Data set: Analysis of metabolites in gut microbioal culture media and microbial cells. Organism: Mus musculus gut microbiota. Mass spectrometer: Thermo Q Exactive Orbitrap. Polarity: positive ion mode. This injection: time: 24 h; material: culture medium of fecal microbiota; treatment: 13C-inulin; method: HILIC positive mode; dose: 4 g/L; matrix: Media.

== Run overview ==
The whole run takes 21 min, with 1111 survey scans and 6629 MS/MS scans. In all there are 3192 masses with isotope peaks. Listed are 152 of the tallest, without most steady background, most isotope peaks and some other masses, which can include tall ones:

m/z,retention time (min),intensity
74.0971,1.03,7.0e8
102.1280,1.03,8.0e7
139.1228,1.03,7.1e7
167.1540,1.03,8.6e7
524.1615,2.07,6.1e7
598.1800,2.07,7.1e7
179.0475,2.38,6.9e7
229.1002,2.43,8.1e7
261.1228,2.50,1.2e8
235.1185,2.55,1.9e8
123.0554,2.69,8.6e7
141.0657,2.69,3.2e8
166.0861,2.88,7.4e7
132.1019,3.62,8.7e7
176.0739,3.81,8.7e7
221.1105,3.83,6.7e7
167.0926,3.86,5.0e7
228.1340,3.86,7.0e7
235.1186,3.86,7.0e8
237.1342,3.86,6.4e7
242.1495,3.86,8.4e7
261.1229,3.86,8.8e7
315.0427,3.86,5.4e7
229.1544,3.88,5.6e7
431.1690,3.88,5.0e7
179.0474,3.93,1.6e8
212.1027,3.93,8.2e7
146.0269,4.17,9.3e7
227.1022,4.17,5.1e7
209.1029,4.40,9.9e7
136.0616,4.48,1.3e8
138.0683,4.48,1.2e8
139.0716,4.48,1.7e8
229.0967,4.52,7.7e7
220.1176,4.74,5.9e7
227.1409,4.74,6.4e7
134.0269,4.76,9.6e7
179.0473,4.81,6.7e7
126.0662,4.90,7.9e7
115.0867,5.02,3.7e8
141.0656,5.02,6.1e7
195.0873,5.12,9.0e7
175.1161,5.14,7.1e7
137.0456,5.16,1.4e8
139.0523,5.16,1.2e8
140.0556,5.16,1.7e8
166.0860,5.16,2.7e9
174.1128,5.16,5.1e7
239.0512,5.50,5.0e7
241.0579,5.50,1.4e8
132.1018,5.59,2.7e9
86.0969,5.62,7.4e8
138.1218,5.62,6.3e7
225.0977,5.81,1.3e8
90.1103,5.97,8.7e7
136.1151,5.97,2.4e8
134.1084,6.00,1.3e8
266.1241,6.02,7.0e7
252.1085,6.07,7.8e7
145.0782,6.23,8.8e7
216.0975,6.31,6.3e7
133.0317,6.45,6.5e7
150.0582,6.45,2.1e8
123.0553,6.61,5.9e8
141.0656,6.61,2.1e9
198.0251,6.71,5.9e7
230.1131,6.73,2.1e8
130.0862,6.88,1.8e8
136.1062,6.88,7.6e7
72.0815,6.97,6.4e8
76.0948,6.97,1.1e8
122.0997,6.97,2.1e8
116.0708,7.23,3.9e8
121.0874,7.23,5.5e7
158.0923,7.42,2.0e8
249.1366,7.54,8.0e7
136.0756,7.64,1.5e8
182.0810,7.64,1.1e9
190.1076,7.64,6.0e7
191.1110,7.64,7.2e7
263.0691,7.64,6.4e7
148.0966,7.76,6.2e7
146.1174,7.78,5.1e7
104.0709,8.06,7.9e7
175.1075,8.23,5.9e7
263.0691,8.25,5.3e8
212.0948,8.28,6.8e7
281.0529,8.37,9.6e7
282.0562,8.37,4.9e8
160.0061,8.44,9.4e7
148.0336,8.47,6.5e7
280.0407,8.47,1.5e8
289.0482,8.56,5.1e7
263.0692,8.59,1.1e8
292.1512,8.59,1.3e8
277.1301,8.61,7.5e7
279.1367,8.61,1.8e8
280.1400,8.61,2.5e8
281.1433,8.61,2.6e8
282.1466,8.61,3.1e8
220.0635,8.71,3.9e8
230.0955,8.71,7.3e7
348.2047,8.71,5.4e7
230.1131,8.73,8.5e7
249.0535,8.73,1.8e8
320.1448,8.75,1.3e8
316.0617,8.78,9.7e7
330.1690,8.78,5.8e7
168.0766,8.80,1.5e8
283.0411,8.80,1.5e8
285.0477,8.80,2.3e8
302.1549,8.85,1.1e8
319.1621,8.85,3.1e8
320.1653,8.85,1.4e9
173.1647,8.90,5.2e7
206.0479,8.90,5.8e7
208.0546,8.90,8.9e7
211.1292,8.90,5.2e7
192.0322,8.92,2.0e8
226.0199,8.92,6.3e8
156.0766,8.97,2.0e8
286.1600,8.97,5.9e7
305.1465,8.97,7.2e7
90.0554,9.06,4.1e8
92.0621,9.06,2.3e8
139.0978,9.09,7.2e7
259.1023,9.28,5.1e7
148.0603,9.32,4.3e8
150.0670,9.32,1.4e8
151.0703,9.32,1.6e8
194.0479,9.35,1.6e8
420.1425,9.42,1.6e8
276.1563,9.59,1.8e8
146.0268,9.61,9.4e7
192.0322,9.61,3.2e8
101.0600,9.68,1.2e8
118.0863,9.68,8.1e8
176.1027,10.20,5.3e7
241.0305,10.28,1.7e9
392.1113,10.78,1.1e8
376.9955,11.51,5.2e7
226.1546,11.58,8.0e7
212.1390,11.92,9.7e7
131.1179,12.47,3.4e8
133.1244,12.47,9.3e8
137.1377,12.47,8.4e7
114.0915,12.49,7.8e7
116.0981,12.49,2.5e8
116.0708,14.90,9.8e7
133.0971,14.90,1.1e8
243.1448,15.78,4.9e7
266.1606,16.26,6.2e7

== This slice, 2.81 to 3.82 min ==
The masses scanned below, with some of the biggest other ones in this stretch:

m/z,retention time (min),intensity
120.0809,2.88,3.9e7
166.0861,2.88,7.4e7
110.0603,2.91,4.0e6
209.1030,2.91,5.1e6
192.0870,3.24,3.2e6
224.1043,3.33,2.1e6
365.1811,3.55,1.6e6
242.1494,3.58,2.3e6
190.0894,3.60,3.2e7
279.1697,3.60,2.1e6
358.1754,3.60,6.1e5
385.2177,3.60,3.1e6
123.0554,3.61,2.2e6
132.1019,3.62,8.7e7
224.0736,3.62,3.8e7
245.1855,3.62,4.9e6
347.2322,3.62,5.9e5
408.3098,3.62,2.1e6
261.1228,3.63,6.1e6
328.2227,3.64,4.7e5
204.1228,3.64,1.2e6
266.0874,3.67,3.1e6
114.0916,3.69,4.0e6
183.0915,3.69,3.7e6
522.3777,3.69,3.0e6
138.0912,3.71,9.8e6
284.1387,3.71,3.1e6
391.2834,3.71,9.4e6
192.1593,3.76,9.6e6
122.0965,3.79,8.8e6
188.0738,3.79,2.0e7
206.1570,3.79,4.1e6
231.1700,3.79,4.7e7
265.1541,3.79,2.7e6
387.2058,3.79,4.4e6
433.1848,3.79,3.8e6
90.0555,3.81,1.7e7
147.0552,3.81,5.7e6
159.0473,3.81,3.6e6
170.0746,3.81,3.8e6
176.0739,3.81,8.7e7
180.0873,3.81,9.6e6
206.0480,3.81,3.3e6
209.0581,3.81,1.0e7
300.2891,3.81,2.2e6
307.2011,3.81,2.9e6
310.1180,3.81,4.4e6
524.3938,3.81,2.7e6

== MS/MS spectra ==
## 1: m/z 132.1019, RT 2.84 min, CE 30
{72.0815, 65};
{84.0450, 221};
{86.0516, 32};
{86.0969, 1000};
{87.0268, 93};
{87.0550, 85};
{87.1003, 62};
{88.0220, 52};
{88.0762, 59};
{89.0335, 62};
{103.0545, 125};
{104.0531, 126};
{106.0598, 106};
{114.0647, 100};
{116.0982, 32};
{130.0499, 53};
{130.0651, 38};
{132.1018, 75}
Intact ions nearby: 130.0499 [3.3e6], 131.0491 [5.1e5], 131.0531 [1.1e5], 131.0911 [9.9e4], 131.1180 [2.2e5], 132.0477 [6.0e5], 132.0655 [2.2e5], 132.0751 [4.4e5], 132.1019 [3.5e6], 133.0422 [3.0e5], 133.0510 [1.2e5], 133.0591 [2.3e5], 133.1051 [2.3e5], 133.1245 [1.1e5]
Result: Ion formula C6H14NO2+; adduct and structure open. Likely class: Carboxylic acids and derivatives.
Assigned peaks: 72.0815: C4H10N+ loss of C2H4O2 | 84.0450: C4H6NO+ | 86.0969: C5H12N+ loss of CH2O2 | 88.0762: C4H10NO+ loss of C2H4O | 132.1018: precursor
Structure candidates for C6H13NO2 [M+H]+, most likely first: Leucine, CC(C)CC(N)C(=O)O: 7% | Isoleucine, CCC(C)C(N)C(=O)O: 3% | none of these: 90%

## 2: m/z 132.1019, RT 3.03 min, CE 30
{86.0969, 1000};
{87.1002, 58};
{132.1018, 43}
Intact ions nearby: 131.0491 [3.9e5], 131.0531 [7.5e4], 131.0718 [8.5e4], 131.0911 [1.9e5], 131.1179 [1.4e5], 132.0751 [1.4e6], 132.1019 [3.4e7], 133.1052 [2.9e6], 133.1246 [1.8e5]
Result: Ion C6H14NO2+, likely [M+H]+ of C6H13NO2; structure open. Likely class: Carboxylic acids and derivatives.
Assigned peaks: 86.0969: C5H12N+ loss of CH2O2 | 132.1018: precursor
Structure candidates for C6H13NO2 [M+H]+, most likely first: Leucine, CC(C)CC(N)C(=O)O: 38% | Isoleucine, CCC(C)C(N)C(=O)O: 9% | none of these: 53%

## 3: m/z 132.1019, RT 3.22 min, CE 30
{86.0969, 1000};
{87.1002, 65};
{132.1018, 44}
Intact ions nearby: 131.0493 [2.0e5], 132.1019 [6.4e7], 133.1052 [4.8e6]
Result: Ion C6H14NO2+, likely [M+H]+ of C6H13NO2; structure open.
Assigned peaks: 86.0969: C5H12N+ loss of CH2O2 | 132.1018: precursor
Structure candidates for C6H13NO2 [M+H]+, most likely first: Leucine, CC(C)CC(N)C(=O)O: 38% | Isoleucine, CCC(C)C(N)C(=O)O: 9% | none of these: 53%

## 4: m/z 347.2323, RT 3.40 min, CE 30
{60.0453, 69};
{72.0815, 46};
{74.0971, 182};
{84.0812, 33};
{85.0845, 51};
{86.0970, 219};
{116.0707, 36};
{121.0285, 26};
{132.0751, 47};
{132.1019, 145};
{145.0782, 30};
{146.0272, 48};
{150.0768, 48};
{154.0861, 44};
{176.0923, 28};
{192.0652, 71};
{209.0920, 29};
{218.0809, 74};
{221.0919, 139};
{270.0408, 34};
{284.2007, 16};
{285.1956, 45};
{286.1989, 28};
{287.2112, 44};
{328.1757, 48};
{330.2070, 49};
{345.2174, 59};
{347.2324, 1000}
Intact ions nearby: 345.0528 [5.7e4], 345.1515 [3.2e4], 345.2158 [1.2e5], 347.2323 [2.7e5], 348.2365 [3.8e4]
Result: Best ion formula, uncertain: C20H31N2O3+.
Assigned peaks: 60.0453: C2H6NO+ | 72.0815: C4H10N+ | 74.0971: C4H12N+ | 84.0812: C5H10N+ | 86.0970: C5H12N+ | 116.0707: C5H10NO2+ | 121.0285: C7H5O2+ | 132.1019: C6H14NO2+ | 154.0861: C8H12NO2+ | 192.0652: C10H10NO3+ | 209.0920: C10H13N2O3+ | 218.0809: C12H12NO3+ | 221.0919: C11H13N2O3+ | 284.2007: C19H26NO+ loss of CH5NO2 | 285.1956: C18H25N2O+ loss of C2H6O2 | 287.2112: C18H27N2O+ loss of C2H4O2 | 330.2070: C20H28NO3+ loss of NH3 | 347.2324: precursor

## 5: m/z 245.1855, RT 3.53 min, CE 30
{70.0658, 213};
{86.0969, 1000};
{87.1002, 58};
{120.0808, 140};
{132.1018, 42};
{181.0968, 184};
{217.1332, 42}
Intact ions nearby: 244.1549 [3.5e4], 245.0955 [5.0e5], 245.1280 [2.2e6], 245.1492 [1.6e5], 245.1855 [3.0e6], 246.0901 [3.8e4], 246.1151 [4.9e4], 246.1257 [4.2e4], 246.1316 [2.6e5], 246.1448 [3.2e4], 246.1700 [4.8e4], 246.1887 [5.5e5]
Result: Ion C12H25N2O3+, likely [M+H]+ of C12H24N2O3; structure open.
Assigned peaks: 70.0658: C4H8N+ | 86.0969: C5H12N+ | 120.0808: C8H10N+ | 132.1018: C6H14NO2+

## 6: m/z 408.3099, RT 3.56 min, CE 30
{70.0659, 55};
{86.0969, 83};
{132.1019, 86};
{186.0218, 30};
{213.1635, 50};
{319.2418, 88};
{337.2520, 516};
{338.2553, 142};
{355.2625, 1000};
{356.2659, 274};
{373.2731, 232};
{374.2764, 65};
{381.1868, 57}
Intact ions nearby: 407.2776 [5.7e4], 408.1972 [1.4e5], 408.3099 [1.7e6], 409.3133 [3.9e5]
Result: Ion formula C24H42NO4+; adduct and structure open.
Assigned peaks: 213.1635: C16H21+ | 319.2418: C24H31+ | 337.2520: C24H33O+ | 355.2625: C24H35O2+ loss of 2 H2O + NH3 | 373.2731: C24H37O3+ loss of H2O + NH3

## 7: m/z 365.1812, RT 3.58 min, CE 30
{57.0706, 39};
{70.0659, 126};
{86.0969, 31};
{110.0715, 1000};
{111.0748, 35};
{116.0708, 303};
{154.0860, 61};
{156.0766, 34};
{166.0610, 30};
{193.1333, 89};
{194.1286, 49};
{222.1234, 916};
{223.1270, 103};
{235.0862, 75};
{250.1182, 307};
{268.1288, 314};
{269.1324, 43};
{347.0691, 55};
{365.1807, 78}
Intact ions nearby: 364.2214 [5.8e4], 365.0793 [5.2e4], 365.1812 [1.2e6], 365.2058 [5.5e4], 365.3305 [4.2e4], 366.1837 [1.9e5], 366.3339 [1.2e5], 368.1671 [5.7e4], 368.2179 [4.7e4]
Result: Ion C17H25N4O5+, likely [M+H]+ of C17H24N4O5; structure open.
Assigned peaks: 70.0659: C4H8N+ | 110.0715: C5H8N3+ | 116.0708: C5H10NO2+ | 154.0860: C8H12NO2+ | 193.1333: C11H17N2O+ | 194.1286: C10H16N3O+ | 222.1234: C11H16N3O2+ | 235.0862: C15H11N2O+ | 250.1182: C12H16N3O3+ | 268.1288: C12H18N3O4+ loss of C5H7NO | 365.1807: precursor

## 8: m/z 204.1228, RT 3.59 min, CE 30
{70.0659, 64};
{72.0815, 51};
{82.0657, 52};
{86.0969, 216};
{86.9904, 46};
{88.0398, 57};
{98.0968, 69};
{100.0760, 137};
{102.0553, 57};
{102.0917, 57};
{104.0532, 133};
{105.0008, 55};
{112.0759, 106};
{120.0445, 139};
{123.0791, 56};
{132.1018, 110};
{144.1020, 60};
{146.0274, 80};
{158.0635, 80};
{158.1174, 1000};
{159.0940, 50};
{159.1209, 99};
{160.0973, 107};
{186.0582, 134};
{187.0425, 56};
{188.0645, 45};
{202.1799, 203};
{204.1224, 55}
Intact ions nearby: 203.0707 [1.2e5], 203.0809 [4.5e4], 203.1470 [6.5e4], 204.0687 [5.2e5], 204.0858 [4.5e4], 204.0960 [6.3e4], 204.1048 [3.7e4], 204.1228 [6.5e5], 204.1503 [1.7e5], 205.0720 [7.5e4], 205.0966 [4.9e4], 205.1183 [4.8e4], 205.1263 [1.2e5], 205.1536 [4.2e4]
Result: Ion formula C9H18NO4+; adduct and structure open.
Assigned peaks: 70.0659: C4H8N+ | 72.0815: C4H10N+ | 82.0657: C5H8N+ | 86.0969: C5H12N+ | 88.0398: C3H6NO2+ | 98.0968: C6H12N+ | 100.0760: C5H10NO+ | 102.0553: C4H8NO2+ | 102.0917: C5H12NO+ | 112.0759: C6H10NO+ loss of C3H8O3 | 120.0445: C7H6NO+ | 132.1018: C6H14NO2+ loss of C3H4O2 | 144.1020: C7H14NO2+ loss of C2H4O2 | 158.1174: C8H16NO2+ loss of CH2O2 | 160.0973: C7H14NO3+ loss of C2H4O | 204.1224: precursor

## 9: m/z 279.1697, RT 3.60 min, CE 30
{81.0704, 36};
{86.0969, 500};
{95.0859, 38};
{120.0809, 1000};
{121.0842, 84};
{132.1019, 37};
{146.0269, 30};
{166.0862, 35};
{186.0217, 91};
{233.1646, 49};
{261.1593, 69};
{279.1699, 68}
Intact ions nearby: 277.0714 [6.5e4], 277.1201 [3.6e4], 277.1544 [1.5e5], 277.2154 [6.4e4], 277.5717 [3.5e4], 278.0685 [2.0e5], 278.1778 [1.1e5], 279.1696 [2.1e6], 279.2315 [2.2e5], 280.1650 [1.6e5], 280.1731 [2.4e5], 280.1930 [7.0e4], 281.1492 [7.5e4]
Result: [M+H]+ of C15H22N2O3; a weak lead is H-Phe-Leu-OH, CC(C)CC(NC(=O)C(N)Cc1ccccc1)C(=O)O or something close to it. Likely class: Carboxylic acids and derivatives.
Assigned peaks: 86.0969: C5H12N+ | 120.0809: C8H10N+ | 233.1646: C14H21N2O+ loss of CH2O2 | 261.1593: C15H21N2O2+ loss of H2O | 279.1699: precursor

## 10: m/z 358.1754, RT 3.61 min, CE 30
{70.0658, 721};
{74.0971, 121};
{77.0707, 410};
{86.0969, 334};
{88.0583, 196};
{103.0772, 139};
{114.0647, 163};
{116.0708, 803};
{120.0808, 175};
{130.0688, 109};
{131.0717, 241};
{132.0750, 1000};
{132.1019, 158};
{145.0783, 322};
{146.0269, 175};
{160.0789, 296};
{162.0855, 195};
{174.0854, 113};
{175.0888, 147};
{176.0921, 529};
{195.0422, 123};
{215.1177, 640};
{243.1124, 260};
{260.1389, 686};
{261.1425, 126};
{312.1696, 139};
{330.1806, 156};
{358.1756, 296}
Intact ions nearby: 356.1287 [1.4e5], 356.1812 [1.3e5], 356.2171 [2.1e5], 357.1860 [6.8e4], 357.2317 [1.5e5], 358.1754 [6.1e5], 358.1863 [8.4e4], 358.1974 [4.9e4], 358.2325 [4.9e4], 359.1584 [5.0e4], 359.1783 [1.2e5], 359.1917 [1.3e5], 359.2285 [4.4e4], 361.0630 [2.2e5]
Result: Best ion formula, uncertain: C19H24N3O4+. A better scan would help confirm this.
Assigned peaks: 70.0658: C4H8N+ | 74.0971: C4H12N+ | 77.0707: C2H9N2O+ | 86.0969: C5H12N+ | 116.0708: C5H10NO2+ | 120.0808: C8H10N+ | 132.1019: C6H14NO2+ | 176.0921: C7H14NO4+ | 215.1177: C13H15N2O+ | 243.1124: C14H15N2O2+ | 260.1389: C14H18N3O2+ loss of C5H6O2 | 312.1696: C18H22N3O2+ loss of CH2O2 | 330.1806: C18H24N3O3+ loss of CO | 358.1756: precursor

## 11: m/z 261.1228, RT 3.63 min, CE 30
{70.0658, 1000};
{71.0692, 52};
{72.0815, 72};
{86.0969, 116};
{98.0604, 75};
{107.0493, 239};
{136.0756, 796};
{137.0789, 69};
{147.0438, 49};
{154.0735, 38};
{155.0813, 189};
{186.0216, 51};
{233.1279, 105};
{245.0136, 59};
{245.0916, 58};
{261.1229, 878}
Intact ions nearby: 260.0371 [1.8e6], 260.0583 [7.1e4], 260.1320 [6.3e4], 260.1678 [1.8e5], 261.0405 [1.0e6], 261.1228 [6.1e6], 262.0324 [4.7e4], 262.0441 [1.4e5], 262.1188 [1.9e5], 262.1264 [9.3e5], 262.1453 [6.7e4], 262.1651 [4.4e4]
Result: Formula C14H16N2O3, ion [M+H]+. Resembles cyclo(tyrosyl-prolyl) (O=C1C(Cc2ccc(O)cc2)N=C(O)C2CCCN12) but not peak for peak; possibly an isomer.
Assigned peaks: 70.0658: C4H8N+ | 98.0604: C5H8NO+ | 107.0493: C7H7O+ | 136.0756: C8H10NO+ | 147.0438: C9H7O2+ | 155.0813: C7H11N2O2+ | 233.1279: C13H17N2O2+ loss of CO | 261.1229: precursor

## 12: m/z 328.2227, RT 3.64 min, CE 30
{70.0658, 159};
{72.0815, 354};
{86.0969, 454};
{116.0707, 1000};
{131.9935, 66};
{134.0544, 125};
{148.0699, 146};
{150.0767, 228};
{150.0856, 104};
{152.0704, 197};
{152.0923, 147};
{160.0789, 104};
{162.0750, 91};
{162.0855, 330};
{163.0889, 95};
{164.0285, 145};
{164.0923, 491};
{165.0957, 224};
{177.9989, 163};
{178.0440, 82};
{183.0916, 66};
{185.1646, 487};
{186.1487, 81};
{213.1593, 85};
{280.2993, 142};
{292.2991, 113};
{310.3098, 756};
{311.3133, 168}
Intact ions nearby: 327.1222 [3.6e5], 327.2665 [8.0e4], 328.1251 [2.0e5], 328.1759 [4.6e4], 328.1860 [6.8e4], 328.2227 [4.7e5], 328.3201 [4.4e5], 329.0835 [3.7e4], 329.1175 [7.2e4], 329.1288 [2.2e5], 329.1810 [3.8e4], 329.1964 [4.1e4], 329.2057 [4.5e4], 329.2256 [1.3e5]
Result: Ion formula C16H30N3O4+; adduct and structure open.
Assigned peaks: 70.0658: C4H8N+ | 72.0815: C4H10N+ | 86.0969: C5H12N+ | 116.0707: C5H10NO2+ | 150.0767: C5H12NO4+ | 152.0704: C8H10NO2+ | 152.0923: C5H14NO4+ | 164.0923: C6H14NO4+ | 185.1646: C10H21N2O+ | 186.1487: C10H20NO2+ | 213.1593: C11H21N2O2+
Structure candidates for C16H29N3O4 [M+H]+, most likely first: Leu-Val-Pro, CC(C)CC(N)C(=O)NC(C(=O)N1CCCC1C(=O)O)C(C)C: 15% | Ile-Val-Pro, CCC(C)C(N)C(=O)NC(C(=O)N1CCCC1C(=O)O)C(C)C: 12% | Val-Ile-Pro, CCC(C)C(NC(=O)C(N)C(C)C)C(=O)N1CCCC1C(=O)O: 9% | Val-Leu-Pro, CC(C)CC(NC(=O)C(N)C(C)C)C(=O)N1CCCC1C(=O)O: 6% | CCCC(N)C(=O)NC(C(=O)N1CCCC1C(=O)O)C(C)CC (in silico): 3% | none of these: 55%

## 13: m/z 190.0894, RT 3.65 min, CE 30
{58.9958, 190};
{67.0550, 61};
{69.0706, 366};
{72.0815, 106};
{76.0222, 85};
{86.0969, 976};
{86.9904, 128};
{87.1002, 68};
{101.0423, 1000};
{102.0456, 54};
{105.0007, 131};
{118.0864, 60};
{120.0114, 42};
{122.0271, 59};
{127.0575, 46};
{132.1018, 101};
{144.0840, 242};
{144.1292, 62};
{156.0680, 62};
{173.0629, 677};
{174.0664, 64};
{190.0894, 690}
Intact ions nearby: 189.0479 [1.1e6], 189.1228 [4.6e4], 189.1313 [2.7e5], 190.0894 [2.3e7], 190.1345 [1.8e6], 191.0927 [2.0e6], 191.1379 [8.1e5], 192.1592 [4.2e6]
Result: Ion C8H16NO2S+, likely [M+H]+ of C8H15NO2S; structure open. Likely class: Carboxylic acids and derivatives.
Assigned peaks: 58.9958: C2H3S+ | 67.0550: C5H7+ | 69.0706: C5H9+ | 72.0815: C4H10N+ | 76.0222: C2H6NS+ | 86.0969: C5H12N+ | 86.9904: C3H3OS+ | 101.0423: C5H9S+ loss of C3H7NO2 | 105.0007: C3H5O2S+ loss of C5H11N | 118.0864: C5H12NO2+ loss of C3H4S | 120.0114: C3H6NO2S+ loss of C5H10 | 122.0271: C3H8NO2S+ loss of C5H8 | 127.0575: C7H11S+ loss of CH5NO2 | 132.1018: C6H14NO2+ loss of C2H2S | 144.0840: C7H14NS+ loss of CH2O2 | 173.0629: C8H13O2S+ loss of NH3 | 190.0894: precursor
Structure candidates for C8H15NO2S [M+H]+, most likely first: 2-(2-methylpropyl)-1,3-thiazolidine-4-carboxylic acid, CC(C)CC1NC(C(=O)O)CS1: 10% | 2-butan-2-yl-1,3-thiazolidine-4-carboxylic acid, CCC(C)C1NC(C(=O)O)CS1: 10% | 2-butyl-1,3-thiazolidine-4-carboxylic acid, CCCCC1NC(C(=O)O)CS1: 7% | 2-(tert-butyl)-1,3-thiazolane-4-carboxylic acid, CC(C)(C)C1NC(C(=O)O)CS1: 4% | 2,2-diethyl-1,3-thiazolidine-4-carboxylic acid, CCC1(CC)NC(C(=O)O)CS1: 3% | none of these: 66%

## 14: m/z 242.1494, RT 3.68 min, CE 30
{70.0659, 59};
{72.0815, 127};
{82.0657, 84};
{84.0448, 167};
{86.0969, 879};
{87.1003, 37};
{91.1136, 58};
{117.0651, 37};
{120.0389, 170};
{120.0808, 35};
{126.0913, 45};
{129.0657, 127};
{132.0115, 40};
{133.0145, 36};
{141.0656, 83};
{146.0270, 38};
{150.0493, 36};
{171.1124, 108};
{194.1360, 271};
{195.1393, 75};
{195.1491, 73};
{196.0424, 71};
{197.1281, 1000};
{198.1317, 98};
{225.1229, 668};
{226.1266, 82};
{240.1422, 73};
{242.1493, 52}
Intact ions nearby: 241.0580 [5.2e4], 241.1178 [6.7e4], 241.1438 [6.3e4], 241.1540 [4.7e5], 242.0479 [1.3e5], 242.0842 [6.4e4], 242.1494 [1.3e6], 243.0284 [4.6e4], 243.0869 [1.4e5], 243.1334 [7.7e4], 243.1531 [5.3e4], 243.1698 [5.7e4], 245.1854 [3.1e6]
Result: Ion C11H20N3O3+, likely [M+H]+ of C11H19N3O3; structure open.
Assigned peaks: 70.0659: C4H8N+ | 72.0815: C4H10N+ | 82.0657: C5H8N+ | 84.0448: C4H6NO+ | 86.0969: C5H12N+ | 126.0913: C7H12NO+ | 129.0657: C5H9N2O2+ | 141.0656: C6H9N2O2+ | 171.1124: C8H15N2O2+ loss of C3H5NO | 197.1281: C10H17N2O2+ loss of CH3NO | 225.1229: C11H17N2O3+ loss of NH3 | 242.1493: precursor
Structure candidates for C11H19N3O3 [M+H]+, most likely first: CC(C)CC1NC(=O)C(CCC(N)=O)NC1=O: 26% | none of these: 74%

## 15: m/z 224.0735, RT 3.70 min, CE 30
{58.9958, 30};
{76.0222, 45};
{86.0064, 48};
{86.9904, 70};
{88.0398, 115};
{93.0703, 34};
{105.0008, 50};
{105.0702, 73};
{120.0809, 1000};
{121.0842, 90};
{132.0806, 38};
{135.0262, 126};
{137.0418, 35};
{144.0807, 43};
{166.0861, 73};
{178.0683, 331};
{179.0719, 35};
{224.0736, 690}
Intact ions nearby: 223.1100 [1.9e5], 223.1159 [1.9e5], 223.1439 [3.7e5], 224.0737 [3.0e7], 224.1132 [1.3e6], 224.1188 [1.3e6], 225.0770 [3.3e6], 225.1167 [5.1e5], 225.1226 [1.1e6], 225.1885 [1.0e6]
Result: Ion C11H14NO2S+, likely [M+H]+ of C11H13NO2S; structure open.
Assigned peaks: 76.0222: C2H6NS+ | 86.0064: C3H4NS+ | 86.9904: C3H3OS+ | 88.0398: C3H6NO2+ | 105.0008: C3H5O2S+ | 105.0702: C8H9+ | 120.0809: C8H10N+ | 135.0262: C8H7S+ loss of C3H7NO2 | 144.0807: C10H10N+ loss of CH4O2S | 166.0861: C9H12NO2+ loss of C2H2S | 178.0683: C10H12NS+ loss of CH2O2 | 224.0736: precursor
Structure candidates for C11H13NO2S [M+H]+, most likely first: 2-(4-methylphenyl)-1,3-thiazolidine-4-carboxylic acid, Cc1ccc(C2NC(C(=O)O)CS2)cc1: 40% | 2-(2-methylphenyl)-1,3-thiazolidine-4-carboxylic acid, Cc1ccccc1C1NC(C(=O)O)CS1: 5% | 2-(3-methylphenyl)-1,3-thiazolidine-4-carboxylic acid, Cc1cccc(C2NC(C(=O)O)CS2)c1: 5% | none of these: 50%

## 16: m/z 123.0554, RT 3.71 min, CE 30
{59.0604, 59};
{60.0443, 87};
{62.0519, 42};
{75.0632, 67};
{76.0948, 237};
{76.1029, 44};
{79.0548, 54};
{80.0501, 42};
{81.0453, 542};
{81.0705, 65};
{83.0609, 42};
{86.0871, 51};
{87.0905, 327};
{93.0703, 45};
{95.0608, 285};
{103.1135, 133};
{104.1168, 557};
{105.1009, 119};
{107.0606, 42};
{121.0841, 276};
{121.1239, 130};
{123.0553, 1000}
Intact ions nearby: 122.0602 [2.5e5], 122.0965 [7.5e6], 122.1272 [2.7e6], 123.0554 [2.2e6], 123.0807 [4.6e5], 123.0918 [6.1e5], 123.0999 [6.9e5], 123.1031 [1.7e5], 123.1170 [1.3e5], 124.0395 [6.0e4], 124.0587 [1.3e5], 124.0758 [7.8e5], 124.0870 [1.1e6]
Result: Ion formula C6H7N2O+; adduct and structure open. A better scan would help confirm this.

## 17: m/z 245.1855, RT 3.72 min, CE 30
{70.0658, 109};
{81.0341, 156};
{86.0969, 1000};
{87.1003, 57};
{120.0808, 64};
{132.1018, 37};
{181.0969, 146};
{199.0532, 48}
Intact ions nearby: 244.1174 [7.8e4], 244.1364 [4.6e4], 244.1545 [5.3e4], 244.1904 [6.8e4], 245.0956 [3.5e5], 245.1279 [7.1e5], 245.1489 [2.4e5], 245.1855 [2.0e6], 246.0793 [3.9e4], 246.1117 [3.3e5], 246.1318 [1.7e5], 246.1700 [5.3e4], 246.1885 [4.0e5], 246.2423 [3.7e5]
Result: Ion C12H25N2O3+, likely [M+H]+ of C12H24N2O3; structure open.
Assigned peaks: 70.0658: C4H8N+ | 81.0341: C5H5O+ | 86.0969: C5H12N+ | 120.0808: C8H10N+

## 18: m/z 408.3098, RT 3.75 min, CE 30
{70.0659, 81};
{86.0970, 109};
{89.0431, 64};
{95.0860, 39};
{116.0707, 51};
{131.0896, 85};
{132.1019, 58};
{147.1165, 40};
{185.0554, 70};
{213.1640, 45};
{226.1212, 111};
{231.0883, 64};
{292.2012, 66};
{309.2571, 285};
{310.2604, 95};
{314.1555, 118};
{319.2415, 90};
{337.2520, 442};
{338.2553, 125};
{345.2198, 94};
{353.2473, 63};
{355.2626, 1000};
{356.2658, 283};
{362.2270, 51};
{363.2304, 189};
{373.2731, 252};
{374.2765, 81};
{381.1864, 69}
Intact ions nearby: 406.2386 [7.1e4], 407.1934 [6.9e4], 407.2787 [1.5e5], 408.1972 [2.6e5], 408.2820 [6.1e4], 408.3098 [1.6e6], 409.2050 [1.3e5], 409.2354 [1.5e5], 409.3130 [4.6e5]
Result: Ion C24H42NO4+, likely [M+NH4]+ of C24H38O4; structure open.
Assigned peaks: 213.1640: C16H21+ | 309.2571: C23H33+ | 319.2415: C24H31+ | 337.2520: C24H33O+ | 355.2626: C24H35O2+ loss of 2 H2O + NH3 | 373.2731: C24H37O3+ loss of H2O + NH3
Structure candidates for C24H38O4 [M+NH4]+, most likely first: Apocholic acid, CC(CCC(=O)O)C1CCC2=C3CCC4CC(O)CCC4(C)C3CC(O)C21C: 10% | 3a,7k-chenodeoxy-cholic-acid, CC(CCC(=O)O)C1CCC2C3C(=O)CC4CC(O)CCC4(C)C3CCC12C: 10% | none of these: 80%

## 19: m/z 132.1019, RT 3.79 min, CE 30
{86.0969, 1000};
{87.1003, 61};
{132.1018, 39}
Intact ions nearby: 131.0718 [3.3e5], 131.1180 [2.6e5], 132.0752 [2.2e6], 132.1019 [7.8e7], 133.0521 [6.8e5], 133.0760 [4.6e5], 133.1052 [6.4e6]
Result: Ion C6H14NO2+, likely [M+H]+ of C6H13NO2; structure open.
Assigned peaks: 86.0969: C5H12N+ loss of CH2O2 | 132.1018: precursor
Structure candidates for C6H13NO2 [M+H]+, most likely first: Leucine, CC(C)CC(N)C(=O)O: 19% | Isoleucine, CCC(C)C(N)C(=O)O: 9% | none of these: 72%

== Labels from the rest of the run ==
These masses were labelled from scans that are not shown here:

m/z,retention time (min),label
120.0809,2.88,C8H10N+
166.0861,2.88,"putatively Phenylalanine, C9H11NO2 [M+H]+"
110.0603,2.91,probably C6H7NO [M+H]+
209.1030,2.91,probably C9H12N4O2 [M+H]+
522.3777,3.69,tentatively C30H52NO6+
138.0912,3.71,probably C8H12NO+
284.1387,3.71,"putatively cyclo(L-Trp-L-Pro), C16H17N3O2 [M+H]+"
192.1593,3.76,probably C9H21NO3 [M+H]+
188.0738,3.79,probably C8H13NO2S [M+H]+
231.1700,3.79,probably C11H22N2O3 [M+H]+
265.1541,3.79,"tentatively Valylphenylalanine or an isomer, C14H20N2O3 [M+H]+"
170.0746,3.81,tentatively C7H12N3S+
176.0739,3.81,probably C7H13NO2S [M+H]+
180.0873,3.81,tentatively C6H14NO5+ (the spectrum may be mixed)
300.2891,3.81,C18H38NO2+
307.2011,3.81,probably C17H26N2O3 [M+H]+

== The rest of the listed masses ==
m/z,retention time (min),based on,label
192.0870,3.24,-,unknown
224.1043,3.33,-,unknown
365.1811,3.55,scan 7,probably C17H24N4O5 [M+H]+
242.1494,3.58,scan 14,probably C11H19N3O3 [M+H]+
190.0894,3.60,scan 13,probably C8H15NO2S [M+H]+
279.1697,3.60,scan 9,"tentatively H-Phe-Leu-OH or an isomer, C15H22N2O3 [M+H]+"
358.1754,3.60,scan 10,tentatively C19H24N3O4+
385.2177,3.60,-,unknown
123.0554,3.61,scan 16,probably C6H7N2O+
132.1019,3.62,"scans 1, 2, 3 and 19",probably C6H13NO2 [M+H]+
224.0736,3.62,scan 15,probably C11H13NO2S [M+H]+
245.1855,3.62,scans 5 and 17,probably C12H24N2O3 [M+H]+
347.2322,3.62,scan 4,tentatively C20H31N2O3+
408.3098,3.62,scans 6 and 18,probably C24H38O4 [M+NH4]+
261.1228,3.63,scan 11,"tentatively cyclo(tyrosyl-prolyl) or an isomer, C14H16N2O3 [M+H]+"
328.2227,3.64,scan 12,C16H30N3O4+
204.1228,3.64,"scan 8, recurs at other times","C9H18NO4+ (perhaps background, or a peak's tail)"
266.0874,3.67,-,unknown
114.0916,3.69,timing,probably [M+H-H2O]+ of the molecule that gives 132.1019 (C6H13NO2)
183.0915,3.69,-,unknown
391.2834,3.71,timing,probably [M+H]+ of the molecule that gives 408.3098 (C24H38O4)
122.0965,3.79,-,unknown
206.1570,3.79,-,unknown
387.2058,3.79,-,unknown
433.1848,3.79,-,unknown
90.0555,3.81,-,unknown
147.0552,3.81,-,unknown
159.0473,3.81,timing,probably [M+H-NH3]+ of the molecule that gives 176.0739 (C7H13NO2S)
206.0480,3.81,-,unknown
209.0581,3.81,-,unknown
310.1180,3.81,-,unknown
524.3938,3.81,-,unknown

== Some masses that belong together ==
- At 3.62 min, 2 masses probably come from one molecule, C6H13NO2: 132.1019 [M+H]+ and 114.0916 [M+H-H2O]+.
- At 3.62 min, 2 masses probably come from one molecule, C24H38O4: 408.3098 [M+NH4]+ and 391.2834 [M+H]+.
- At 3.81 min, 2 masses probably come from one molecule, C7H13NO2S: 176.0739 [M+H]+ and 159.0473 [M+H-NH3]+.